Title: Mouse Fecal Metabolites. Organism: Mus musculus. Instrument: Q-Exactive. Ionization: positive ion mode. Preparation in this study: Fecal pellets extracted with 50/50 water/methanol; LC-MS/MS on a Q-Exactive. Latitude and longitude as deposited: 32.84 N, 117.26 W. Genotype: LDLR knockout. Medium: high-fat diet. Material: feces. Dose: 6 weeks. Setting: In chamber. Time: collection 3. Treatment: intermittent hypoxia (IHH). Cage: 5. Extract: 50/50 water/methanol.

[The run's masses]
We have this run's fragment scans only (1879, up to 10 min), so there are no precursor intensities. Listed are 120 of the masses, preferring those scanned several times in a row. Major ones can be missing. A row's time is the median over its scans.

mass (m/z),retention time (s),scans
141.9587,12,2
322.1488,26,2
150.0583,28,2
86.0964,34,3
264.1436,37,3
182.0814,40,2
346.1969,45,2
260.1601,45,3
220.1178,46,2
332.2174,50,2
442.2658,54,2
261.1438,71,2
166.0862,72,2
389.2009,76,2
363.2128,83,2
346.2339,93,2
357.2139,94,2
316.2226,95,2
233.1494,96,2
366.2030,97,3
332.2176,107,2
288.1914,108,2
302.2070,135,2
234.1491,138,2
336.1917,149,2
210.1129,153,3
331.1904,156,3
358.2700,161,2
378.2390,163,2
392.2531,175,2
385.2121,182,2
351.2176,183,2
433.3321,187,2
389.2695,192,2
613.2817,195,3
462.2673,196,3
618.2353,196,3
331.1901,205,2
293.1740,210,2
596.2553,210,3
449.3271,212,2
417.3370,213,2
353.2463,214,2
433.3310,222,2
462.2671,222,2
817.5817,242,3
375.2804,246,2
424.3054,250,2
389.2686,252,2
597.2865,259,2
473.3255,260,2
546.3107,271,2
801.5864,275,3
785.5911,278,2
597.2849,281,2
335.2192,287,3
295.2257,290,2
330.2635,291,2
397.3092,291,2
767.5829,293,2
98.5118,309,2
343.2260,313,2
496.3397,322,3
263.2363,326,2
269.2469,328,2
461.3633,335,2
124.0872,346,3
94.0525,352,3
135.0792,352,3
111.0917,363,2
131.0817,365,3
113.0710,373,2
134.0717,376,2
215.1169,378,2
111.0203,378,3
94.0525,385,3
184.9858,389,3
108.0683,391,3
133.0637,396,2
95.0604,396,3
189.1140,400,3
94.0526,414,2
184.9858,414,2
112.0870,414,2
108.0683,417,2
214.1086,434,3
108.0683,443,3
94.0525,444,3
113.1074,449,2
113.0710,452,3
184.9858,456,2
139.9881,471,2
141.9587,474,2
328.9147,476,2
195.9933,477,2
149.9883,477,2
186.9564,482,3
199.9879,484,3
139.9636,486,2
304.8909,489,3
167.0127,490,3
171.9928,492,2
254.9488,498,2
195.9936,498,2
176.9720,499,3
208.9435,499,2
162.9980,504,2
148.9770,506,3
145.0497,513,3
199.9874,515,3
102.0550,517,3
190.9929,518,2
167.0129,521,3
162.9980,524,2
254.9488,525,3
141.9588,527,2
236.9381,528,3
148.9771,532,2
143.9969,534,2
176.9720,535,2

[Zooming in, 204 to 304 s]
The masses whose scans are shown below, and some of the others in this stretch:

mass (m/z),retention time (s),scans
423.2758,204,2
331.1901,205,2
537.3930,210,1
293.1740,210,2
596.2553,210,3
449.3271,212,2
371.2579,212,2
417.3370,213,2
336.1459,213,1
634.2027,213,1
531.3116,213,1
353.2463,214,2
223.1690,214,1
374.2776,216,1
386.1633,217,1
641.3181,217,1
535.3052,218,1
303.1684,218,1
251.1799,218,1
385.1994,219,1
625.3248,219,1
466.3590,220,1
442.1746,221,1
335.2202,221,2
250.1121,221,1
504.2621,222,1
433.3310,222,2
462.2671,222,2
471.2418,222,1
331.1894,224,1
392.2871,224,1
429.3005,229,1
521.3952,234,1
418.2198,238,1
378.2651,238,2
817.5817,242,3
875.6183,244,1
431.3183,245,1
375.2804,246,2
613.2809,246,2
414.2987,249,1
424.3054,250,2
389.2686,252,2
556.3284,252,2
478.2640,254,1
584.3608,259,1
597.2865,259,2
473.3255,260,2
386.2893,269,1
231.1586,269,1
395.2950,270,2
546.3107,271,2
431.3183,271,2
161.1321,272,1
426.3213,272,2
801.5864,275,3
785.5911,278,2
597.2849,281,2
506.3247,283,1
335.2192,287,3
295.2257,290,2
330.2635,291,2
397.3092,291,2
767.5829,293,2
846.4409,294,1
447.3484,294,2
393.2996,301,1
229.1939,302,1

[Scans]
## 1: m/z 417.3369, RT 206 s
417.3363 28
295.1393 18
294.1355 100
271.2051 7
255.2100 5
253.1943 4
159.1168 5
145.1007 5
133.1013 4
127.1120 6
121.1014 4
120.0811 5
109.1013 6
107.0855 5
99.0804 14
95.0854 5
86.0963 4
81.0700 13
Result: The ion is C27H45O3+. Some main peaks are unassigned, so the spectrum may be mixed.

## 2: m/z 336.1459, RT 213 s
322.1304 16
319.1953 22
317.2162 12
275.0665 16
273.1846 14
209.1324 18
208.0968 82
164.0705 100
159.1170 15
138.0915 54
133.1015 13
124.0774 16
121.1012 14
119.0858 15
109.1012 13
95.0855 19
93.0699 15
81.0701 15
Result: Tentative composition C14H26NO6S+. This spectrum alone may not be enough to confirm it.
Annotated peaks:
- 81.0701 C6H9+
- 93.0699 C7H9+
- 95.0855 C7H11+
- 109.1012 C8H13+
- 119.0858 C9H11+
- 121.1012 C9H13+
- 133.1015 C10H13+
- 138.0915 C8H12NO+
- 159.1170 C12H15+
- 164.0705 C9H10NO2+
- 208.0968 C11H14NO3+
- 322.1304 C13H24NO6S+ (loss of CH2)

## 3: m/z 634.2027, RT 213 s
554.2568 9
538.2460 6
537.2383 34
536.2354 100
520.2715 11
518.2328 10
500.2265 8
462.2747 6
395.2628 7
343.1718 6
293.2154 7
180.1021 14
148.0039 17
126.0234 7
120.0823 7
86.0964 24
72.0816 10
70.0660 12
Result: Small ions: 86.0964 C5H12N+, 72.0816 C4H10N+, 70.0660 C4H8N+. No formula scored well. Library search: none.

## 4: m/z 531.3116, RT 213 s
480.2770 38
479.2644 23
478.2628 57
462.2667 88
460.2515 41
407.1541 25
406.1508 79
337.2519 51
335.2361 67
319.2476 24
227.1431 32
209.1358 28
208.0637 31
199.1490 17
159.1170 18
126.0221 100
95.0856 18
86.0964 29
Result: Ion C26H47N2O7S+, likely [M+NH4]+ of C26H43NO7S; structure open. A better scan would help confirm this.
Annotated peaks:
- 86.0964 C5H12N+
- 95.0856 C7H11+
- 126.0221 C2H8NO3S+
- 159.1170 C12H15+
- 199.1490 C15H19+
- 208.0637 C7H14NO4S+
- 209.1358 C13H21S+
- 227.1431 C16H19O+
- 460.2515 C26H38NO4S+
- 478.2628 C26H40NO5S+ (loss of 2 H2O + NH3)
Structure candidates for C26H43NO7S [M+NH4]+, most likely first:
- CC(CCC(=O)NCCS(=O)(=O)O)C1CCC2C3C(=O)C(O)C4CC(O)CCC4(C)C3CCC12C (in silico): 0.11
- 7-oxo-taurodeoxycholate, CC(CCC(=O)NCCS(=O)(=O)O)C1CCC2C3C(=O)CC4CC(O)CCC4(C)C3CC(O)C12C: 0.11
- other: 0.78

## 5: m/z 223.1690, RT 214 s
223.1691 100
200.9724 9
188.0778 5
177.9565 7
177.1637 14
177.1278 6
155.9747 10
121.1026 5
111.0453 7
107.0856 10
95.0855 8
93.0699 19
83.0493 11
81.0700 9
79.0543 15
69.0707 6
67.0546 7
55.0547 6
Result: Ion C14H23O2+, likely [M+H]+ of C14H22O2; structure open.
Annotated peaks:
- 55.0547 C4H7+
- 67.0546 C5H7+
- 69.0707 C5H9+
- 79.0543 C6H7+
- 81.0700 C6H9+
- 83.0493 C5H7O+
- 93.0699 C7H9+
- 95.0855 C7H11+
- 107.0856 C8H11+
- 177.1278 C12H17O+ (loss of C2H6O)
- 177.1637 C13H21+ (loss of CH2O2)
- 223.1691 precursor

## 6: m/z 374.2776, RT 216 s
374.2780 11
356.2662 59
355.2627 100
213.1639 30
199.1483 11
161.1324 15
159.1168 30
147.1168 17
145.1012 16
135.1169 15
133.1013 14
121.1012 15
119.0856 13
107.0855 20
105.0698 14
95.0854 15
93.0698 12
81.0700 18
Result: The ion is C24H37O3+. What was isolated is the M+1 isotope of that ion.

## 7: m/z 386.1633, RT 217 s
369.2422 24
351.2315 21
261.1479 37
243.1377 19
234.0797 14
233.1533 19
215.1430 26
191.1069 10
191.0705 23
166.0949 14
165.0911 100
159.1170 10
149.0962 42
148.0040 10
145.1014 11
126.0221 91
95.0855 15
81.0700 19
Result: Ion C18H28NO6S+, likely [M+H]+ of C18H27NO6S; structure open.
Annotated peaks:
- 81.0700 C6H9+
- 95.0855 C7H11+
- 126.0221 C2H8NO3S+
- 145.1014 C11H13+
- 149.0962 C10H13O+
- 159.1170 C12H15+
- 165.0911 C10H13O2+
- 191.0705 C11H11O3+
- 191.1069 C12H15O2+
- 215.1430 C15H19O+
- 233.1533 C15H21O2+
- 234.0797 C9H16NO4S+
- 243.1377 C16H19O2+
- 261.1479 C16H21O3+
Structure candidates for C18H27NO6S [M+H]+, most likely first:
- alpha-CEHC taurine, Cc1c(C)c2c(c(C)c1O)CCC(C)(CCC(=O)NCCS(=O)(=O)O)O2: 0.32
- other: 0.68

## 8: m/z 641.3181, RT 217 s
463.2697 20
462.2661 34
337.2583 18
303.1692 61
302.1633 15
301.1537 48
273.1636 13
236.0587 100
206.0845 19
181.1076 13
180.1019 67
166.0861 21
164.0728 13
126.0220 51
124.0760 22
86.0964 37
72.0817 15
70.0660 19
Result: Small ions: 86.0964 C5H12N+, 72.0817 C4H10N+, 70.0660 C4H8N+. Often a marker: 86.0964 (leucine or isoleucine immonium), 70.0660 (proline immonium); isomers are possible. No formula scored well. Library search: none.

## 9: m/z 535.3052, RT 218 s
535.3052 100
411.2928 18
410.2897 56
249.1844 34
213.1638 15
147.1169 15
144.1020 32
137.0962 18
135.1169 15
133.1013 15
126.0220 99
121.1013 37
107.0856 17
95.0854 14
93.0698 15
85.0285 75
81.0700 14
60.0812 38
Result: Ion C25H47N2O8S+, likely [M+H]+ of C25H46N2O8S; structure open.
Annotated peaks:
- 60.0812 C3H10N+
- 81.0700 C6H9+
- 85.0285 C4H5O2+
- 93.0698 C7H9+
- 95.0854 C7H11+
- 107.0856 C8H11+
- 121.1013 C9H13+
- 126.0220 C2H8NO3S+
- 133.1013 C10H13+
- 135.1169 C10H15+
- 137.0962 C9H13O+
- 144.1020 C7H14NO2+
- 147.1169 C11H15+
- 213.1638 C16H21+
- 249.1844 C16H25O2+
- 410.2897 C23H40NO5+
- 535.3052 precursor
Structure candidates for C25H46N2O8S [M+H]+, most likely first:
- C[N+](C)(C)CC(CC(=O)[O-])OC(=O)CCCCCCCC=CCCCCCC(=O)NCCS(=O)(=O)O (in silico): 0.18
- other: 0.82

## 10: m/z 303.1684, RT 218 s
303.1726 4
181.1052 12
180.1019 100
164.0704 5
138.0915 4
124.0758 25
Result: Tentative composition C17H23N2O3+.
Annotated peaks:
- 124.0758 C7H10NO+
- 164.0704 C9H10NO2+
- 180.1019 C10H14NO2+
- 303.1726 precursor

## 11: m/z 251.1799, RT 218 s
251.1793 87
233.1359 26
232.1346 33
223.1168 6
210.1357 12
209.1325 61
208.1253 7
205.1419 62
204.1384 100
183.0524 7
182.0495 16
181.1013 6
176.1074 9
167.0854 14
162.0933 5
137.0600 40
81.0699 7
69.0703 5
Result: Tentative composition C19H23+. Possibly formed in the source. Some main peaks are unassigned, so the spectrum may be mixed.

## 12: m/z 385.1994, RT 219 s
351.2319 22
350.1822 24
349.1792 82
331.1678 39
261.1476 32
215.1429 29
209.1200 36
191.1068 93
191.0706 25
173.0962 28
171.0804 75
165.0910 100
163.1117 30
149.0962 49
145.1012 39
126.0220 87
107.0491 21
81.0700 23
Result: Tentative composition C23H29O5+.
Annotated peaks:
- 81.0700 C6H9+
- 107.0491 C7H7O+
- 145.1012 C11H13+
- 149.0962 C10H13O+
- 163.1117 C11H15O+
- 165.0910 C10H13O2+
- 171.0804 C12H11O+
- 173.0962 C12H13O+
- 191.0706 C11H11O3+
- 191.1068 C12H15O2+
- 215.1429 C15H19O+
- 261.1476 C16H21O3+
- 331.1678 C23H23O2+ (loss of 3 H2O)
- 349.1792 C23H25O3+ (loss of 2 H2O)

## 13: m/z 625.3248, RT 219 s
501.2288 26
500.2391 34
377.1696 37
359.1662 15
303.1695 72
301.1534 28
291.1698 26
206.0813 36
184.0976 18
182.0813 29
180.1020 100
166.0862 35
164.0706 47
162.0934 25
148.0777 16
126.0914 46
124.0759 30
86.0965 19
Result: Ion C33H45N4O8+, likely [M+H]+ of C33H44N4O8; structure open. Likely class: Tetrapyrroles and derivatives. A better scan would help confirm this.
Annotated peaks:
- 86.0965 C5H12N+
- 124.0759 C7H10NO+
- 126.0914 C7H12NO+
- 164.0706 C9H10NO2+
- 166.0862 C9H12NO2+
- 180.1020 C10H14NO2+
- 182.0813 C9H12NO3+
- 184.0976 C9H14NO3+
- 206.0813 C11H12NO3+
- 291.1698 C16H23N2O3+
- 301.1534 C17H21N2O3+
- 303.1695 C17H23N2O3+
- 359.1662 C24H23O3+
- 377.1696 C19H25N2O6+
- 500.2391 C26H34N3O7+
- 501.2288 C31H33O6+

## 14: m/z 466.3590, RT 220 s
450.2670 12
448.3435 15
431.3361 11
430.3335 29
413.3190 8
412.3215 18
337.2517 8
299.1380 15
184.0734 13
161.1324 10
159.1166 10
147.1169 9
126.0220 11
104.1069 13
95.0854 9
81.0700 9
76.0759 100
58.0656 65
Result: Small ions: 161.1324 C12H17+, 159.1166 C12H15+, 147.1169 C11H15+, 104.1069 C5H14NO+, 95.0854 C7H11+, 81.0700 C6H9+, 76.0759 C3H10NO+, 58.0656 C3H8N+. No formula scored well. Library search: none.

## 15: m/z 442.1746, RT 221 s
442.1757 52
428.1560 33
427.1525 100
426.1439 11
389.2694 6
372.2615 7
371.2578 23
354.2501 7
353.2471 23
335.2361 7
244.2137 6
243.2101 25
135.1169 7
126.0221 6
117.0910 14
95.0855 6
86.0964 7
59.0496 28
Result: Small ions: 135.1169 C10H15+, 95.0855 C7H11+, 86.0964 C5H12N+, 59.0496 C3H7O+. No formula scored well. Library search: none.

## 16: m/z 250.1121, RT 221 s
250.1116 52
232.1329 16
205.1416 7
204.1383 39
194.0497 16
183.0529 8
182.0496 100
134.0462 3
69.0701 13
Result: [M+H]+ of C11H15N5S; best candidate, uncertain: N-(3-methylbut-2-enyl)-2-methylsulfanyl-7H-purin-6-amine, CSc1nc(NCC=C(C)C)c2[nH]cnc2n1.
Annotated peaks:
- 69.0701 C5H9+
- 182.0496 C6H8N5S+ (loss of C5H8)
- 194.0497 C7H8N5S+ (loss of C4H8)
- 204.1383 C11H16N4+•
- 250.1116 precursor
Structure candidates for C11H15N5S [M+H]+, most likely first:
- N-(3-methylbut-2-enyl)-2-methylsulfanyl-7H-purin-6-amine, CSc1nc(NCC=C(C)C)c2[nH]cnc2n1: 0.69
- other: 0.31

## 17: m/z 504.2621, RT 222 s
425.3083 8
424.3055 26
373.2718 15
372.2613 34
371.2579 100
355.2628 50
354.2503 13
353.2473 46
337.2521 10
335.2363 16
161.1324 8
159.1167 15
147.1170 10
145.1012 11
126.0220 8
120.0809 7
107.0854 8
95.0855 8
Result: The ion is C24H42NO8S+. A better scan would help confirm this.

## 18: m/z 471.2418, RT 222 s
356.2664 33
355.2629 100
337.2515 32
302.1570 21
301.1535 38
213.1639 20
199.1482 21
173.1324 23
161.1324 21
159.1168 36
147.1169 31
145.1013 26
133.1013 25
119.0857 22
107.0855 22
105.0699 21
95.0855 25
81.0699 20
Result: Tentative composition C24H39O7S+. Likely class: Steroids and steroid derivatives.
Annotated peaks:
- 81.0699 C6H9+
- 95.0855 C7H11+
- 105.0699 C8H9+
- 107.0855 C8H11+
- 119.0857 C9H11+
- 133.1013 C10H13+
- 145.1013 C11H13+
- 147.1169 C11H15+
- 159.1168 C12H15+
- 161.1324 C12H17+
- 173.1324 C13H17+
- 199.1482 C15H19+
- 213.1639 C16H21+

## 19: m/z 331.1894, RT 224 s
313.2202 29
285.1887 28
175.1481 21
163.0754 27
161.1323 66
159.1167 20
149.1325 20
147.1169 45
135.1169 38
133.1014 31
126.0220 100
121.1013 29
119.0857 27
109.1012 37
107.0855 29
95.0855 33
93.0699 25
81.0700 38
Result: Small ions: 161.1323 C12H17+, 159.1167 C12H15+, 149.1325 C11H17+, 147.1169 C11H15+, 135.1169 C10H15+, 133.1014 C10H13+, 121.1013 C9H13+, 119.0857 C9H11+, 109.1012 C8H13+, 107.0855 C8H11+, 95.0855 C7H11+, 93.0699 C7H9+, 81.0700 C6H9+. No formula scored well. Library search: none.

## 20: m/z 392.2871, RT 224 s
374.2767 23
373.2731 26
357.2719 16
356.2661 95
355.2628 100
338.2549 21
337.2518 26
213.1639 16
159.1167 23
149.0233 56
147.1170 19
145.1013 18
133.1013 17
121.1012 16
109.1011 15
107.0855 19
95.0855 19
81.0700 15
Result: The ion is C24H39O4+. What was isolated is the M+1 isotope of that ion.

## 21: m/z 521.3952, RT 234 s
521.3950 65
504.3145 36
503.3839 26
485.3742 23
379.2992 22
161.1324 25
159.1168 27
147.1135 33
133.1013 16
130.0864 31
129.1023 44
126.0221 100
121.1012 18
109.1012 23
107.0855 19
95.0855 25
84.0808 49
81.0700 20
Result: Likely Lys-CDCA, CC(CCC(=O)NC(CCCCN)C(=O)O)C1CCC2C3C(O)CC4CC(O)CCC4(C)C3CCC12C or a close isomer (C30H52N2O5, [M+H]+). Likely class: Steroids and steroid derivatives.
Annotated peaks:
- 81.0700 C6H9+
- 84.0808 C5H10N+
- 95.0855 C7H11+
- 107.0855 C8H11+
- 109.1012 C8H13+
- 121.1012 C9H13+
- 129.1023 C6H13N2O+
- 130.0864 C6H12NO2+
- 133.1013 C10H13+
- 147.1135 C6H15N2O2+
- 159.1168 C12H15+
- 161.1324 C12H17+
- 379.2992 C27H39O+
- 485.3742 C30H49N2O3+ (loss of 2 H2O)
- 503.3839 C30H51N2O4+ (loss of H2O)
- 521.3950 precursor

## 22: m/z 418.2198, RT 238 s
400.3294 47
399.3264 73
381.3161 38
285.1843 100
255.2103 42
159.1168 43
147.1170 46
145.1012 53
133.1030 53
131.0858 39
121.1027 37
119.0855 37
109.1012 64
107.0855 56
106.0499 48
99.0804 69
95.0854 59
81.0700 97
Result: Tentative composition C23H32NO6+.
Annotated peaks:
- 81.0700 C6H9+
- 95.0854 C7H11+
- 99.0804 C6H11O+
- 106.0499 C3H8NO3+
- 107.0855 C8H11+
- 109.1012 C8H13+
- 119.0855 C9H11+
- 131.0858 C10H11+
- 145.1012 C11H13+
- 147.1170 C11H15+
- 159.1168 C12H15+
- 255.2103 C19H27+
- 285.1843 C19H25O2+

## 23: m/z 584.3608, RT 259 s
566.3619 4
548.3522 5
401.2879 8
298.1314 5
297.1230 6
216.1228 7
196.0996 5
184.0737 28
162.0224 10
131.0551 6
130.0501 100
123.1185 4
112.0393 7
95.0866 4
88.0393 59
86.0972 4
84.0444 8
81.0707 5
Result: Small ions: 130.0501 C5H8NO3+, 112.0393 C5H6NO2+, 88.0393 C3H6NO2+, 84.0444 C4H6NO+, 81.0707 C6H9+. Ranked ion formulas (unconfirmed): C31H54NO7S+ 0.33. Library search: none.

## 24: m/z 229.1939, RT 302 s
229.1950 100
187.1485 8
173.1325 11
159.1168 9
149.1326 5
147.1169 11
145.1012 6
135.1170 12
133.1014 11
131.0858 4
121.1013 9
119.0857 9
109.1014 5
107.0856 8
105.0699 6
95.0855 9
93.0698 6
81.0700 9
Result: Losses from the precursor: C4H8 to 173.1325. Small ions: 173.1325 C13H17+, 159.1168 C12H15+, 149.1326 C11H17+, 147.1169 C11H15+, 145.1012 C11H13+, 135.1170 C10H15+, 133.1014 C10H13+, 131.0858 C10H11+, 121.1013 C9H13+, 119.0857 C9H11+, 109.1014 C8H13+, 107.0856 C8H11+, 105.0699 C8H9+, 95.0855 C7H11+, 93.0698 C7H9+, 81.0700 C6H9+. No formula scored well. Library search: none.

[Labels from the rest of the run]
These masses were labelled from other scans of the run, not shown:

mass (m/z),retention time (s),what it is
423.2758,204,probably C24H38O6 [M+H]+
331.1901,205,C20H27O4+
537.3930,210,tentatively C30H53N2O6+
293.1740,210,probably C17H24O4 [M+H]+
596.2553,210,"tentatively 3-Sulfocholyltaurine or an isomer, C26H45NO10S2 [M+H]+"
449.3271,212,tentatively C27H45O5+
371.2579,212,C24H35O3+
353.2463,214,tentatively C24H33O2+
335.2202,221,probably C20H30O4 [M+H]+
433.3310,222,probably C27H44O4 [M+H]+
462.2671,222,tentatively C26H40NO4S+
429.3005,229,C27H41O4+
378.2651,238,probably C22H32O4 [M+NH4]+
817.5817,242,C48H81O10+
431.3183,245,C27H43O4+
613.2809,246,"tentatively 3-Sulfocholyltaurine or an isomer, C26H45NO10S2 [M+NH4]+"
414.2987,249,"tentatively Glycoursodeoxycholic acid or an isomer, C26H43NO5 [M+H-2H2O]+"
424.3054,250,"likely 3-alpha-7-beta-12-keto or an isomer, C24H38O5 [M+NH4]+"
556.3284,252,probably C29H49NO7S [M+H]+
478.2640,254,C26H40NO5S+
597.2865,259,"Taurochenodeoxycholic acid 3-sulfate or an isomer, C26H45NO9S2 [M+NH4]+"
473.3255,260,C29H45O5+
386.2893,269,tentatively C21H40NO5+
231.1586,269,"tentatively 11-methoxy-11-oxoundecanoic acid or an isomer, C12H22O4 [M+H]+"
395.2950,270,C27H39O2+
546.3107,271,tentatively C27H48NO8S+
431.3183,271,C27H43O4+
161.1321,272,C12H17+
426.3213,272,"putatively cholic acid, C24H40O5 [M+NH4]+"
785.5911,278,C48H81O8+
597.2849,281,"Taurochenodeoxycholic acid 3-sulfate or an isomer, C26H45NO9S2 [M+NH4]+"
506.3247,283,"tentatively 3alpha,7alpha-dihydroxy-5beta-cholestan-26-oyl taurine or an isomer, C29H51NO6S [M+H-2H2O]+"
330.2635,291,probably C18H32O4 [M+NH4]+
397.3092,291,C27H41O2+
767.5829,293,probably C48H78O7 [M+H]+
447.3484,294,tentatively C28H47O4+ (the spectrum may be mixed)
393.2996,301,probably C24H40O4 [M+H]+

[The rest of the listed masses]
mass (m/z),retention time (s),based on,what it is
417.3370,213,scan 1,probably C27H45O3+ (the spectrum may be mixed)
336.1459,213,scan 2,tentatively C14H26NO6S+
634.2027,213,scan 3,unknown
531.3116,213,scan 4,probably C26H43NO7S [M+NH4]+
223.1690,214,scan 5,probably C14H22O2 [M+H]+
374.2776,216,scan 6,perhaps an isotope peak of C24H37O3+
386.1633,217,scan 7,probably C18H27NO6S [M+H]+
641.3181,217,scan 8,unknown
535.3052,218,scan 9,probably C25H46N2O8S [M+H]+
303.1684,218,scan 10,tentatively C17H23N2O3+
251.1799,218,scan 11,tentatively C19H23+ (the spectrum may be mixed)
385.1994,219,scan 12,tentatively C23H29O5+
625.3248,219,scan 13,probably C33H44N4O8 [M+H]+
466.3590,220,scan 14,unknown
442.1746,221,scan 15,unknown
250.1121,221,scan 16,"tentatively N-(3-methylbut-2-enyl)-2-methylsulfanyl-7H-purin-6-amine, C11H15N5S [M+H]+"
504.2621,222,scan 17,probably C24H42NO8S+
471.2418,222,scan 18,tentatively C24H39O7S+
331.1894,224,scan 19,unknown
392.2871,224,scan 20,perhaps an isotope peak of C24H39O4+
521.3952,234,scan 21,"likely Lys-CDCA or an isomer, C30H52N2O5 [M+H]+"
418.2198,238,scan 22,tentatively C23H32NO6+
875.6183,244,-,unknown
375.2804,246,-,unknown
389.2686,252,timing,probably [M+H-H2O]+ of the molecule that gives 424.3054 (likely 3-alpha-7-beta-12-keto or an isomer)
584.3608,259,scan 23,unknown
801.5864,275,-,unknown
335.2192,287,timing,probably [M+Na]+ of the molecule that gives 330.2635 (C18H32O4)
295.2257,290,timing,probably [M+H-H2O]+ of the molecule that gives 330.2635 (C18H32O4)
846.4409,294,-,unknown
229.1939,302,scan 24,unknown

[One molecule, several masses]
- At 250 s, 2 masses probably come from one molecule, likely 3-alpha-7-beta-12-keto or an isomer (C24H38O5): 424.3054 [M+NH4]+ and 389.2686 [M+H-H2O]+.
- At 291 s, 3 masses probably come from one molecule, C18H32O4: 330.2635 [M+NH4]+, 335.2192 [M+Na]+ and 295.2257 [M+H-H2O]+.